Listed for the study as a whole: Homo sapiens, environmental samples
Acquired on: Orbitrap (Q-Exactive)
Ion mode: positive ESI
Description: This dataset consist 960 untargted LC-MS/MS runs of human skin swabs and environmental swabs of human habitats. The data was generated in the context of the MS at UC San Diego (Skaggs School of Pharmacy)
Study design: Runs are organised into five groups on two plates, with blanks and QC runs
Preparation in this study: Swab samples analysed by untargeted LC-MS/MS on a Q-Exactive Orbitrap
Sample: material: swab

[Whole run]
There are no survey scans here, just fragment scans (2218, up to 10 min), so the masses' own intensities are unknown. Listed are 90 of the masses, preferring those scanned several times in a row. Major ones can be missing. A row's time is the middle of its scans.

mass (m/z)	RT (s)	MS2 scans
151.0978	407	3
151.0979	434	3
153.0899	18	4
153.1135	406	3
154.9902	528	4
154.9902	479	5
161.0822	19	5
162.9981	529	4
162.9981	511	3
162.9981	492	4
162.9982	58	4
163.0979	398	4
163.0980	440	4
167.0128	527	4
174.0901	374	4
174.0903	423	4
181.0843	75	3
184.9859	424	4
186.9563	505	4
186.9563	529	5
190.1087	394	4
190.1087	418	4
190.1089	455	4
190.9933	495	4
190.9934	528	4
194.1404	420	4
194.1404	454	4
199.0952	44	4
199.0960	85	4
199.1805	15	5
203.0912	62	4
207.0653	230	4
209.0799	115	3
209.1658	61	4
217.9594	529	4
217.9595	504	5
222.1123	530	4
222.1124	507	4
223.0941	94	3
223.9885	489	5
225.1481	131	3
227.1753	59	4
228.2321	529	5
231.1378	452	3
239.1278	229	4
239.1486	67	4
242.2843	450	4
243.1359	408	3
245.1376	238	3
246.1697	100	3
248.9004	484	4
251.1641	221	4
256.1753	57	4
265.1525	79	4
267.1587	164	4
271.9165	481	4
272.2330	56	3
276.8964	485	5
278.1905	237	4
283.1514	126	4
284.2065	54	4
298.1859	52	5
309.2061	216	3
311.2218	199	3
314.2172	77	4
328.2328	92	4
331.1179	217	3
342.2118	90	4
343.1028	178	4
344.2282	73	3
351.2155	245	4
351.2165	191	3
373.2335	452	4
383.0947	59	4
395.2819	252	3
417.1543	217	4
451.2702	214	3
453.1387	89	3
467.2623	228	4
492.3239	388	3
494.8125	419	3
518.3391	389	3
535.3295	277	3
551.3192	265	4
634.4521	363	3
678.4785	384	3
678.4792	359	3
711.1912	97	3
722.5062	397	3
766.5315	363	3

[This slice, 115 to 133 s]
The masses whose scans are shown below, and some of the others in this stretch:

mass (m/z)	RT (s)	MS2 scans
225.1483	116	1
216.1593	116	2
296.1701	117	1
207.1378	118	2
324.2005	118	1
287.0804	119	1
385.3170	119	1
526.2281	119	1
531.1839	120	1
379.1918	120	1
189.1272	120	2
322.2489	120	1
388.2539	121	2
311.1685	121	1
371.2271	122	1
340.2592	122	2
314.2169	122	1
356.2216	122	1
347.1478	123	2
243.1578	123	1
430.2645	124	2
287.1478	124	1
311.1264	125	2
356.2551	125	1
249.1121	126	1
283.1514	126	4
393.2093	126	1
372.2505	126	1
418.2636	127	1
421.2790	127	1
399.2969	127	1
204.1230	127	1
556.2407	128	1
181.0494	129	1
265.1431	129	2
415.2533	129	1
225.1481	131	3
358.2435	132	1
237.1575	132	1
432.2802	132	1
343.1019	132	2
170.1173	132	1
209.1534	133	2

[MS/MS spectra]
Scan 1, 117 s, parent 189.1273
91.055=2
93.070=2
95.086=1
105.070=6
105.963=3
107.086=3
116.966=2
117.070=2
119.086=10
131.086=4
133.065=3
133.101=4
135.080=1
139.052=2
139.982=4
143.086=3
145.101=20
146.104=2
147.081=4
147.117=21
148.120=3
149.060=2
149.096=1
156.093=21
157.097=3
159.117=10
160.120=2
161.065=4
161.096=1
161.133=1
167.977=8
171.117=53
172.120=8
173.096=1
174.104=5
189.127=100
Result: Ion formula C13H17O+; adduct and structure open.
Peak assignments:
  105.070 = C8H9+
  107.086 = C8H11+
  119.086 = C9H11+
  131.086 = C10H11+
  133.065 = C9H9O+
  143.086 = C11H11+
  145.101 = C11H13+
  147.081 = C10H11O+
  147.117 = C11H15+
  156.093 = C12H12+•
  159.117 = C12H15+
  171.117 = C13H15+
  189.127 = precursor

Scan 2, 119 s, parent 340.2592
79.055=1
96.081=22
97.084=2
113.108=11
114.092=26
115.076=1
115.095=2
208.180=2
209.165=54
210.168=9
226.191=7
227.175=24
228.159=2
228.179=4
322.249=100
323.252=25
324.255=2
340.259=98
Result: Ion formula C18H34N3O3+; adduct and structure open. Class: Lactams.
Peak assignments:
  96.081 = C6H10N+
  113.108 = C6H13N2+
  114.092 = C6H12NO+
  209.165 = C12H21N2O+
  226.191 = C12H24N3O+
  227.175 = C12H23N2O2+
  322.249 = C18H32N3O2+
  340.259 = precursor

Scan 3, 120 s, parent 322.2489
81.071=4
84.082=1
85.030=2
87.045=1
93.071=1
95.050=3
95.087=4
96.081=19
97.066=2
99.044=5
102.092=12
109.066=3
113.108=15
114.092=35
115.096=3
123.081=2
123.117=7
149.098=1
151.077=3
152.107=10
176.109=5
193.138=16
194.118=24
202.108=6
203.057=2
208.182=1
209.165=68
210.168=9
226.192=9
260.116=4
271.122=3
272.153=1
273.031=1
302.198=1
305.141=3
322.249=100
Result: Best ion formula, uncertain: C18H32N3O2+. A better scan would help confirm this.
Peak assignments:
  95.050 = C6H7O+
  96.081 = C6H10N+
  99.044 = C5H7O2+
  102.092 = C5H12NO+
  109.066 = C7H9O+
  113.108 = C6H13N2+
  114.092 = C6H12NO+
  123.117 = C9H15+
  152.107 = C9H14NO+
  194.118 = C11H16NO2+
  209.165 = C12H21N2O+
  226.192 = C12H24N3O+
  322.249 = precursor

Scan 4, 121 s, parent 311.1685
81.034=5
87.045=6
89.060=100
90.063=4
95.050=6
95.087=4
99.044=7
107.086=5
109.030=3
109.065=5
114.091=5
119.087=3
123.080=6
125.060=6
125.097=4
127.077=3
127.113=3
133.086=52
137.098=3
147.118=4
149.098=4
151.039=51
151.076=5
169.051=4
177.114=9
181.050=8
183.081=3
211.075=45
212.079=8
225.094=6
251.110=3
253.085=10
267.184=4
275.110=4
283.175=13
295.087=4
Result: [M+H]+ of C13H26O8; best candidate, uncertain: O=COCCOCCOCCOCCOCCOCCO. A better scan would help confirm this.
Chance of each structure for C13H26O8 [M+H]+:
  O=COCCOCCOCCOCCOCCOCCO 0.54
  other 0.46
Peak assignments:
  81.034 = C5H5O+
  87.045 = C4H7O2+
  89.060 = C4H9O2+
  95.050 = C6H7O+
  99.044 = C5H7O2+
  107.086 = C8H11+
  109.065 = C7H9O+
  123.080 = C8H11O+
  125.060 = C7H9O2+
  125.097 = C8H13O+
  151.039 = C8H7O3+
  151.076 = C9H11O2+
  283.175 = C12H27O7+

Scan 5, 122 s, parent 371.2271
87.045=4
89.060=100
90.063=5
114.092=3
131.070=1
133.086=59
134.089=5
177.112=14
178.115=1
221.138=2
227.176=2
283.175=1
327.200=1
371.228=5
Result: Octaethylene glycol, OCCOCCOCCOCCOCCOCCOCCOCCO; C16H34O9, [M+H]+. No standard was run. Class: Organooxygen compounds.
Chance of each structure for C16H34O9 [M+H]+:
  Octaethylene glycol, OCCOCCOCCOCCOCCOCCOCCOCCO 0.91
  other 0.09
Peak assignments:
  87.045 = C4H7O2+
  89.060 = C4H9O2+ (piece *CCOCCO)
  177.112 = C8H17O4+ (piece *CCOCCOCCOCCO)
  371.228 = precursor

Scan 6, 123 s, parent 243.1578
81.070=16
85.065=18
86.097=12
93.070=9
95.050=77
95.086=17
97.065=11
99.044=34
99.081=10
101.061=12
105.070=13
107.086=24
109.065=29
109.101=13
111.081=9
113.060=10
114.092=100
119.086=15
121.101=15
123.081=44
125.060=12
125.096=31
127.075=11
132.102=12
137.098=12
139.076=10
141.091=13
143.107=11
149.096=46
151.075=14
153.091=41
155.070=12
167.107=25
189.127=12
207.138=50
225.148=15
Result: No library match. No formula scored well. Neutral losses: H2O to 225.148, 2 H2O to 207.138, 3 H2O to 189.127. Low-mass fragments fit 127.075 C7H11O2+, 125.096 C8H13O+, 125.060 C7H9O2+, 123.081 C8H11O+, 121.101 C9H13+, 113.060 C6H9O2+, 111.081 C7H11O+, 109.101 C8H13+, 109.065 C7H9O+, 107.086 C8H11+, 99.081 C6H11O+, 99.044 C5H7O2+, 97.065 C6H9O+, 95.086 C7H11+, 95.050 C6H7O+, 93.070 C7H9+, 86.097 C5H12N+, 85.065 C5H9O+, 81.070 C6H9+.

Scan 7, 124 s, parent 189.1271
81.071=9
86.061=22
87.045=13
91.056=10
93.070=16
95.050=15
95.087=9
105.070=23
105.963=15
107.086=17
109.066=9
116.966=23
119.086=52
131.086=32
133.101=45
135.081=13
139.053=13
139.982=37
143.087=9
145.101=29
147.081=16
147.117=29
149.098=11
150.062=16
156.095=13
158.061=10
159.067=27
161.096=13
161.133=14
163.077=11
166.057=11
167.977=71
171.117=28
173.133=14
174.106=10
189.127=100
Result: Ion formula C13H17O+; adduct and structure open.

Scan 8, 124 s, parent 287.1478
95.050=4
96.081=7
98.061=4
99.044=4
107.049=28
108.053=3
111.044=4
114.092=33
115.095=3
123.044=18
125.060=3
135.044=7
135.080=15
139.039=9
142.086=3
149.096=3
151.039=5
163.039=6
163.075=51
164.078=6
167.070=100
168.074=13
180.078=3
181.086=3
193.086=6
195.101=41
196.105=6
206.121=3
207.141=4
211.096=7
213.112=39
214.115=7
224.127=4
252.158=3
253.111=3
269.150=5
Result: Likely formula C14H22O6 ([M+H]+, ion C14H23O6+).
Chance of each structure for C14H22O6 [M+H]+:
  COc1cc(CCCO)cc(OC)c1OC(CO)CO 0.14
  other 0.86
Peak assignments:
  99.044 = C5H7O2+
  107.049 = C7H7O+
  123.044 = C7H7O2+
  135.044 = C8H7O2+
  139.039 = C7H7O3+
  151.039 = C8H7O3+
  167.070 = C9H11O3+
  193.086 = C11H13O3+
  195.101 = C11H15O3+
  211.096 = C11H15O4+
  213.112 = C11H17O4+

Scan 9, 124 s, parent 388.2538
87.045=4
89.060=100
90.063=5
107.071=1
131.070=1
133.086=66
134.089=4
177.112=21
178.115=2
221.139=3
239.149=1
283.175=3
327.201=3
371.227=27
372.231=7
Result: Elutes with scan 5, and the two masses fit one molecule, C16H34O9, as [M+H]+ there and [M+NH4]+ here. Octaethylene glycol, OCCOCCOCCOCCOCCOCCOCCOCCO; C16H34O9, [M+NH4]+. No standard was run. Class: Organooxygen compounds.
Chance of each structure for C16H34O9 [M+NH4]+:
  Octaethylene glycol, OCCOCCOCCOCCOCCOCCOCCOCCO 0.90
  other 0.10
Peak assignments:
  87.045 = C4H7O2+
  89.060 = C4H9O2+ (piece *CCOCCO)
  177.112 = C8H17O4+ (piece *CCOCCOCCOCCO)
  371.227 = C16H35O9+

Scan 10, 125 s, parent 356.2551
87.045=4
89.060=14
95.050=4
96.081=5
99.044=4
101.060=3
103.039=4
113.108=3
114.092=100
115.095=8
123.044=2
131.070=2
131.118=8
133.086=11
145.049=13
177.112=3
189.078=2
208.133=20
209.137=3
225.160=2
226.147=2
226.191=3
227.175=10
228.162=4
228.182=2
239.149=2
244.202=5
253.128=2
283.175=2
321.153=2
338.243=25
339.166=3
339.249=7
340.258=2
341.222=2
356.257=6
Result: Likely formula C18H33N3O4 ([M+H]+, ion C18H34N3O4+).
Chance of each structure for C18H33N3O4 [M+H]+:
  CC(=O)CCCC(=O)NCCCCCC(=O)NCCCCCC(N)=O (in silico) 0.13
  other 0.87
Peak assignments:
  95.050 = C6H7O+
  96.081 = C6H10N+
  103.039 = C4H7O3+
  114.092 = C6H12NO+
  131.118 = C6H15N2O+
  145.049 = C6H9O4+
  208.133 = C12H18NO2+
  227.175 = C12H23N2O2+
  244.202 = C12H26N3O2+
  338.243 = C18H32N3O3+
  356.257 = precursor

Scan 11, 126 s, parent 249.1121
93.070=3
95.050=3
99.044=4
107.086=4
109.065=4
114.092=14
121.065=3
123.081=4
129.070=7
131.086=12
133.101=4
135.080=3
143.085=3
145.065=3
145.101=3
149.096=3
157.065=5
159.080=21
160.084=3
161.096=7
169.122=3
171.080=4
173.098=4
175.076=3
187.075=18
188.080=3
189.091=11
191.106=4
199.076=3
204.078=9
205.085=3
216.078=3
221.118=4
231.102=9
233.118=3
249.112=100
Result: Ion formula C14H17O4+; adduct and structure open.
Peak assignments:
  93.070 = C7H9+
  95.050 = C6H7O+
  99.044 = C5H7O2+
  107.086 = C8H11+
  109.065 = C7H9O+
  121.065 = C8H9O+
  123.081 = C8H11O+
  129.070 = C10H9+
  131.086 = C10H11+
  143.085 = C11H11+
  145.065 = C10H9O+
  145.101 = C11H13+
  149.096 = C10H13O+
  157.065 = C11H9O+
  159.080 = C11H11O+
  161.096 = C11H13O+
  171.080 = C12H11O+
  175.076 = C11H11O2+
  187.075 = C12H11O2+
  189.091 = C12H13O2+
  191.106 = C12H15O2+
  199.076 = C13H11O2+
  204.078 = C12H12O3+•
  216.078 = C13H12O3+•
  221.118 = C13H17O3+
  231.102 = C14H15O3+
  249.112 = precursor

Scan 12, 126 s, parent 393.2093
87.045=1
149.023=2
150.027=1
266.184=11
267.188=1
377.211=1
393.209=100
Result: Appears at about the same time as scan 5, and the two masses fit one molecule, C16H34O9, as [M+H]+ there and [M+Na]+ here. So this ion is probably C16H34NaO9+.

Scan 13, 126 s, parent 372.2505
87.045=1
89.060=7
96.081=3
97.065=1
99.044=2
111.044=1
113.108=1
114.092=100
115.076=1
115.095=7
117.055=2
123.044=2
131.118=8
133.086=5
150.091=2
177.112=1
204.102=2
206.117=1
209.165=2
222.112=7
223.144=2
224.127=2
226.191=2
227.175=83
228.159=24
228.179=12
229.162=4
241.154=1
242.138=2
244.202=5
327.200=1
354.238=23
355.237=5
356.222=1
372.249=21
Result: Best ion formula, uncertain: C18H34N3O5+.
Peak assignments:
  114.092 = C6H12NO+
  131.118 = C6H15N2O+
  227.175 = C12H23N2O2+
  228.159 = C12H22NO3+
  244.202 = C12H26N3O2+
  354.238 = C18H32N3O4+
  372.249 = precursor

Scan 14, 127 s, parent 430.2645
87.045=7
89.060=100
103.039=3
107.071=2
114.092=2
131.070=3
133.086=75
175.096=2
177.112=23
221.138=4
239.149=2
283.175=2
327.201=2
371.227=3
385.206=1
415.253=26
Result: Likely formula C18H36O10 ([M+NH4]+, ion C18H40NO10+).
Peak assignments:
  87.045 = C4H7O2+
  89.060 = C4H9O2+
  177.112 = C8H17O4+

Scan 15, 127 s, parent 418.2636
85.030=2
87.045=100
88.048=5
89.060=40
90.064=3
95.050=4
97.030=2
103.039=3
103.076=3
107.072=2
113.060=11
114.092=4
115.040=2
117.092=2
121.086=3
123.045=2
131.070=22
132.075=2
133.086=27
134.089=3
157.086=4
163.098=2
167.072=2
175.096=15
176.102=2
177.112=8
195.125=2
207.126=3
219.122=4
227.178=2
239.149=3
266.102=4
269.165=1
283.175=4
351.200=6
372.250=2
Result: Tentatively COC(O)COCCOCCOCCOCCOCCOCCOCCO or a related isomer (C17H36O10, [M+NH4]+).
Chance of each structure for C17H36O10 [M+NH4]+:
  COC(O)COCCOCCOCCOCCOCCOCCOCCO 0.17
  other 0.83
Peak assignments:
  87.045 = C4H7O2+
  89.060 = C4H9O2+
  95.050 = C6H7O+
  113.060 = C6H9O2+
  131.070 = C6H11O3+
  157.086 = C8H13O3+
  175.096 = C8H15O4+
  177.112 = C8H17O4+
  219.122 = C10H19O5+
  351.200 = C16H31O8+

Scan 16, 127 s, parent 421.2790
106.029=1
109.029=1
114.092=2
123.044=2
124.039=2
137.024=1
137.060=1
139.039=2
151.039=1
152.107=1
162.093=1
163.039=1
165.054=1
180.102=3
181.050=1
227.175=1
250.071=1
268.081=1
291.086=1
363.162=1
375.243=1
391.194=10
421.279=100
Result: Likely formula C20H38N4O4 ([M+Na]+, ion C20H38N4NaO4+). This ion alone may not settle the call.
Peak assignments:
  106.029 = C6H4NO+
  109.029 = C6H5O2+
  114.092 = C6H12NO+
  123.044 = C7H7O2+
  124.039 = C6H6NO2+
  137.024 = C7H5O3+
  137.060 = C8H9O2+
  139.039 = C7H7O3+
  151.039 = C8H7O3+
  152.107 = C9H14NO+
  163.039 = C9H7O3+
  165.054 = C9H9O3+
  180.102 = C10H14NO2+
  181.050 = C9H9O4+
  227.175 = C12H23N2O2+
  421.279 = precursor

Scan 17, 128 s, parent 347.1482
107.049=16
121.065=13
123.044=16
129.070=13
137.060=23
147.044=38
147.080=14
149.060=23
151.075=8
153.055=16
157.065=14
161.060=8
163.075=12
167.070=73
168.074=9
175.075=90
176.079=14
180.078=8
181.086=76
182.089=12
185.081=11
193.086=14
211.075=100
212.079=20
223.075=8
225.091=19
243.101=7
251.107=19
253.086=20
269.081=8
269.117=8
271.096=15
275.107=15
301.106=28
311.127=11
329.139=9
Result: Ion formula C19H23O6+; adduct and structure open.
Peak assignments:
  107.049 = C7H7O+
  121.065 = C8H9O+
  123.044 = C7H7O2+
  129.070 = C10H9+
  137.060 = C8H9O2+
  147.044 = C9H7O2+
  147.080 = C10H11O+
  149.060 = C9H9O2+
  151.075 = C9H11O2+
  153.055 = C8H9O3+
  157.065 = C11H9O+
  161.060 = C10H9O2+
  163.075 = C10H11O2+
  167.070 = C9H11O3+
  175.075 = C11H11O2+
  181.086 = C10H13O3+
  185.081 = C9H13O4+
  193.086 = C11H13O3+
  211.075 = C14H11O2+
  225.091 = C15H13O2+
  243.101 = C15H15O3+
  251.107 = C17H15O2+
  253.086 = C16H13O3+
  269.081 = C16H13O4+
  269.117 = C17H17O3+
  271.096 = C16H15O4+
  275.107 = C19H15O2+
  301.106 = C17H17O5+
  311.127 = C19H19O4+
  329.139 = C19H21O5+

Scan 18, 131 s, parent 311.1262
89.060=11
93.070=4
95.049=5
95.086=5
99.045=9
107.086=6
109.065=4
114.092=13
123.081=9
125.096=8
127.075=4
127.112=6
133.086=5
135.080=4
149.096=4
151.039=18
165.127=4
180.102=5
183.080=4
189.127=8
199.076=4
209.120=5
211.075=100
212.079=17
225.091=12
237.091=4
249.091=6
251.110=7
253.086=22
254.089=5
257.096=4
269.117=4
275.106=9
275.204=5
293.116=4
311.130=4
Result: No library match. Candidate ion formulas, none certain: C11H23N2O6S+, score 0.11. Low-mass fragments fit 127.112 C8H15O+, 125.096 C8H13O+, 123.081 C8H11O+, 114.092 C6H12NO+, 107.086 C8H11+, 99.045 C5H7O2+, 95.086 C7H11+, 95.049 C6H7O+, 89.060 C4H9O2+.

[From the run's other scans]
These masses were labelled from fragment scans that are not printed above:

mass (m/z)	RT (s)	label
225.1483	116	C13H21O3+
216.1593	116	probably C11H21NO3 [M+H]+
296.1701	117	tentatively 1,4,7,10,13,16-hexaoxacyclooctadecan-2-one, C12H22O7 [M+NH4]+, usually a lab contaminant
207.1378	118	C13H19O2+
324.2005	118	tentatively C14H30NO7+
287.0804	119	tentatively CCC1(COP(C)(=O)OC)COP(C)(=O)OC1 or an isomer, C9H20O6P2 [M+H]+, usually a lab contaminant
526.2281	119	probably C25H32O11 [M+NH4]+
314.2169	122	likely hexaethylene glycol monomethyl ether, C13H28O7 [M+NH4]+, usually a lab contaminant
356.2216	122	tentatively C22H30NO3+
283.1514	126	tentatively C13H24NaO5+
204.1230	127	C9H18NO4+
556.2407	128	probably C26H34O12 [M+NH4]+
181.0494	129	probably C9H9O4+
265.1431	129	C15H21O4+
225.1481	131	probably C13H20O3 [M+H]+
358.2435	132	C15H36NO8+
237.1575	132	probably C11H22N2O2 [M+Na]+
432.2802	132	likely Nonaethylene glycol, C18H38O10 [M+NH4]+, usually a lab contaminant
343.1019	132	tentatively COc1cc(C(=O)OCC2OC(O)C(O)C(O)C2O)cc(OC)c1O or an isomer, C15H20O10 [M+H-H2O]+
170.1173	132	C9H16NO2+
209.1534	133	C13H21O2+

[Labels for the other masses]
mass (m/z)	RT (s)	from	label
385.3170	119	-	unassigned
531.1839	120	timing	probably [M+Na]+ of the molecule that gives 526.2281 (C25H32O11)
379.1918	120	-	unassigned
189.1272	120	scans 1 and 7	C13H17O+
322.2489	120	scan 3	tentatively C18H32N3O2+
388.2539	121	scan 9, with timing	probably [M+NH4]+ of the molecule that gives 371.2271 (Octaethylene glycol), usually a lab contaminant
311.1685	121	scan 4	tentatively O=COCCOCCOCCOCCOCCOCCO, C13H26O8 [M+H]+, usually a lab contaminant
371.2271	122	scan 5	Octaethylene glycol, C16H34O9 [M+H]+, usually a lab contaminant
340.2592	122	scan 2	C18H34N3O3+
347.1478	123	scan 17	C19H23O6+
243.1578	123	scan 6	unassigned
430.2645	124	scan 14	probably C18H36O10 [M+NH4]+
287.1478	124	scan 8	probably C14H22O6 [M+H]+
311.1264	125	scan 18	unassigned
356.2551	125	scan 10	probably C18H33N3O4 [M+H]+
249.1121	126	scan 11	C14H17O4+
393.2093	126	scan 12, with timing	probably [M+Na]+ of the molecule that gives 371.2271 (Octaethylene glycol), usually a lab contaminant
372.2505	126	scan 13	tentatively C18H34N3O5+
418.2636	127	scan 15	tentatively COC(O)COCCOCCOCCOCCOCCOCCOCCO or an isomer, C17H36O10 [M+NH4]+, usually a lab contaminant
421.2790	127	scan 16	probably C20H38N4O4 [M+Na]+
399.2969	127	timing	probably [M+H]+ of the molecule that gives 421.2790 (C20H38N4O4)
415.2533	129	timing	probably [M+H]+ of the molecule that gives 432.2802 (likely Nonaethylene glycol), usually a lab contaminant

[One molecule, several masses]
- At 119 s, 2 masses probably come from one molecule, C25H32O11: 526.2281 [M+NH4]+ and 531.1839 [M+Na]+.
- At 122 s, 3 masses probably come from one molecule, Octaethylene glycol (C16H34O9), usually a lab contaminant: 371.2271 [M+H]+, 393.2093 [M+Na]+ and 388.2539 [M+NH4]+.
- At 127 s, 2 masses probably come from one molecule, C20H38N4O4: 421.2790 [M+Na]+ and 399.2969 [M+H]+.
- At 132 s, 2 masses probably come from one molecule, likely Nonaethylene glycol (C18H38O10), usually a lab contaminant: 432.2802 [M+NH4]+ and 415.2533 [M+H]+.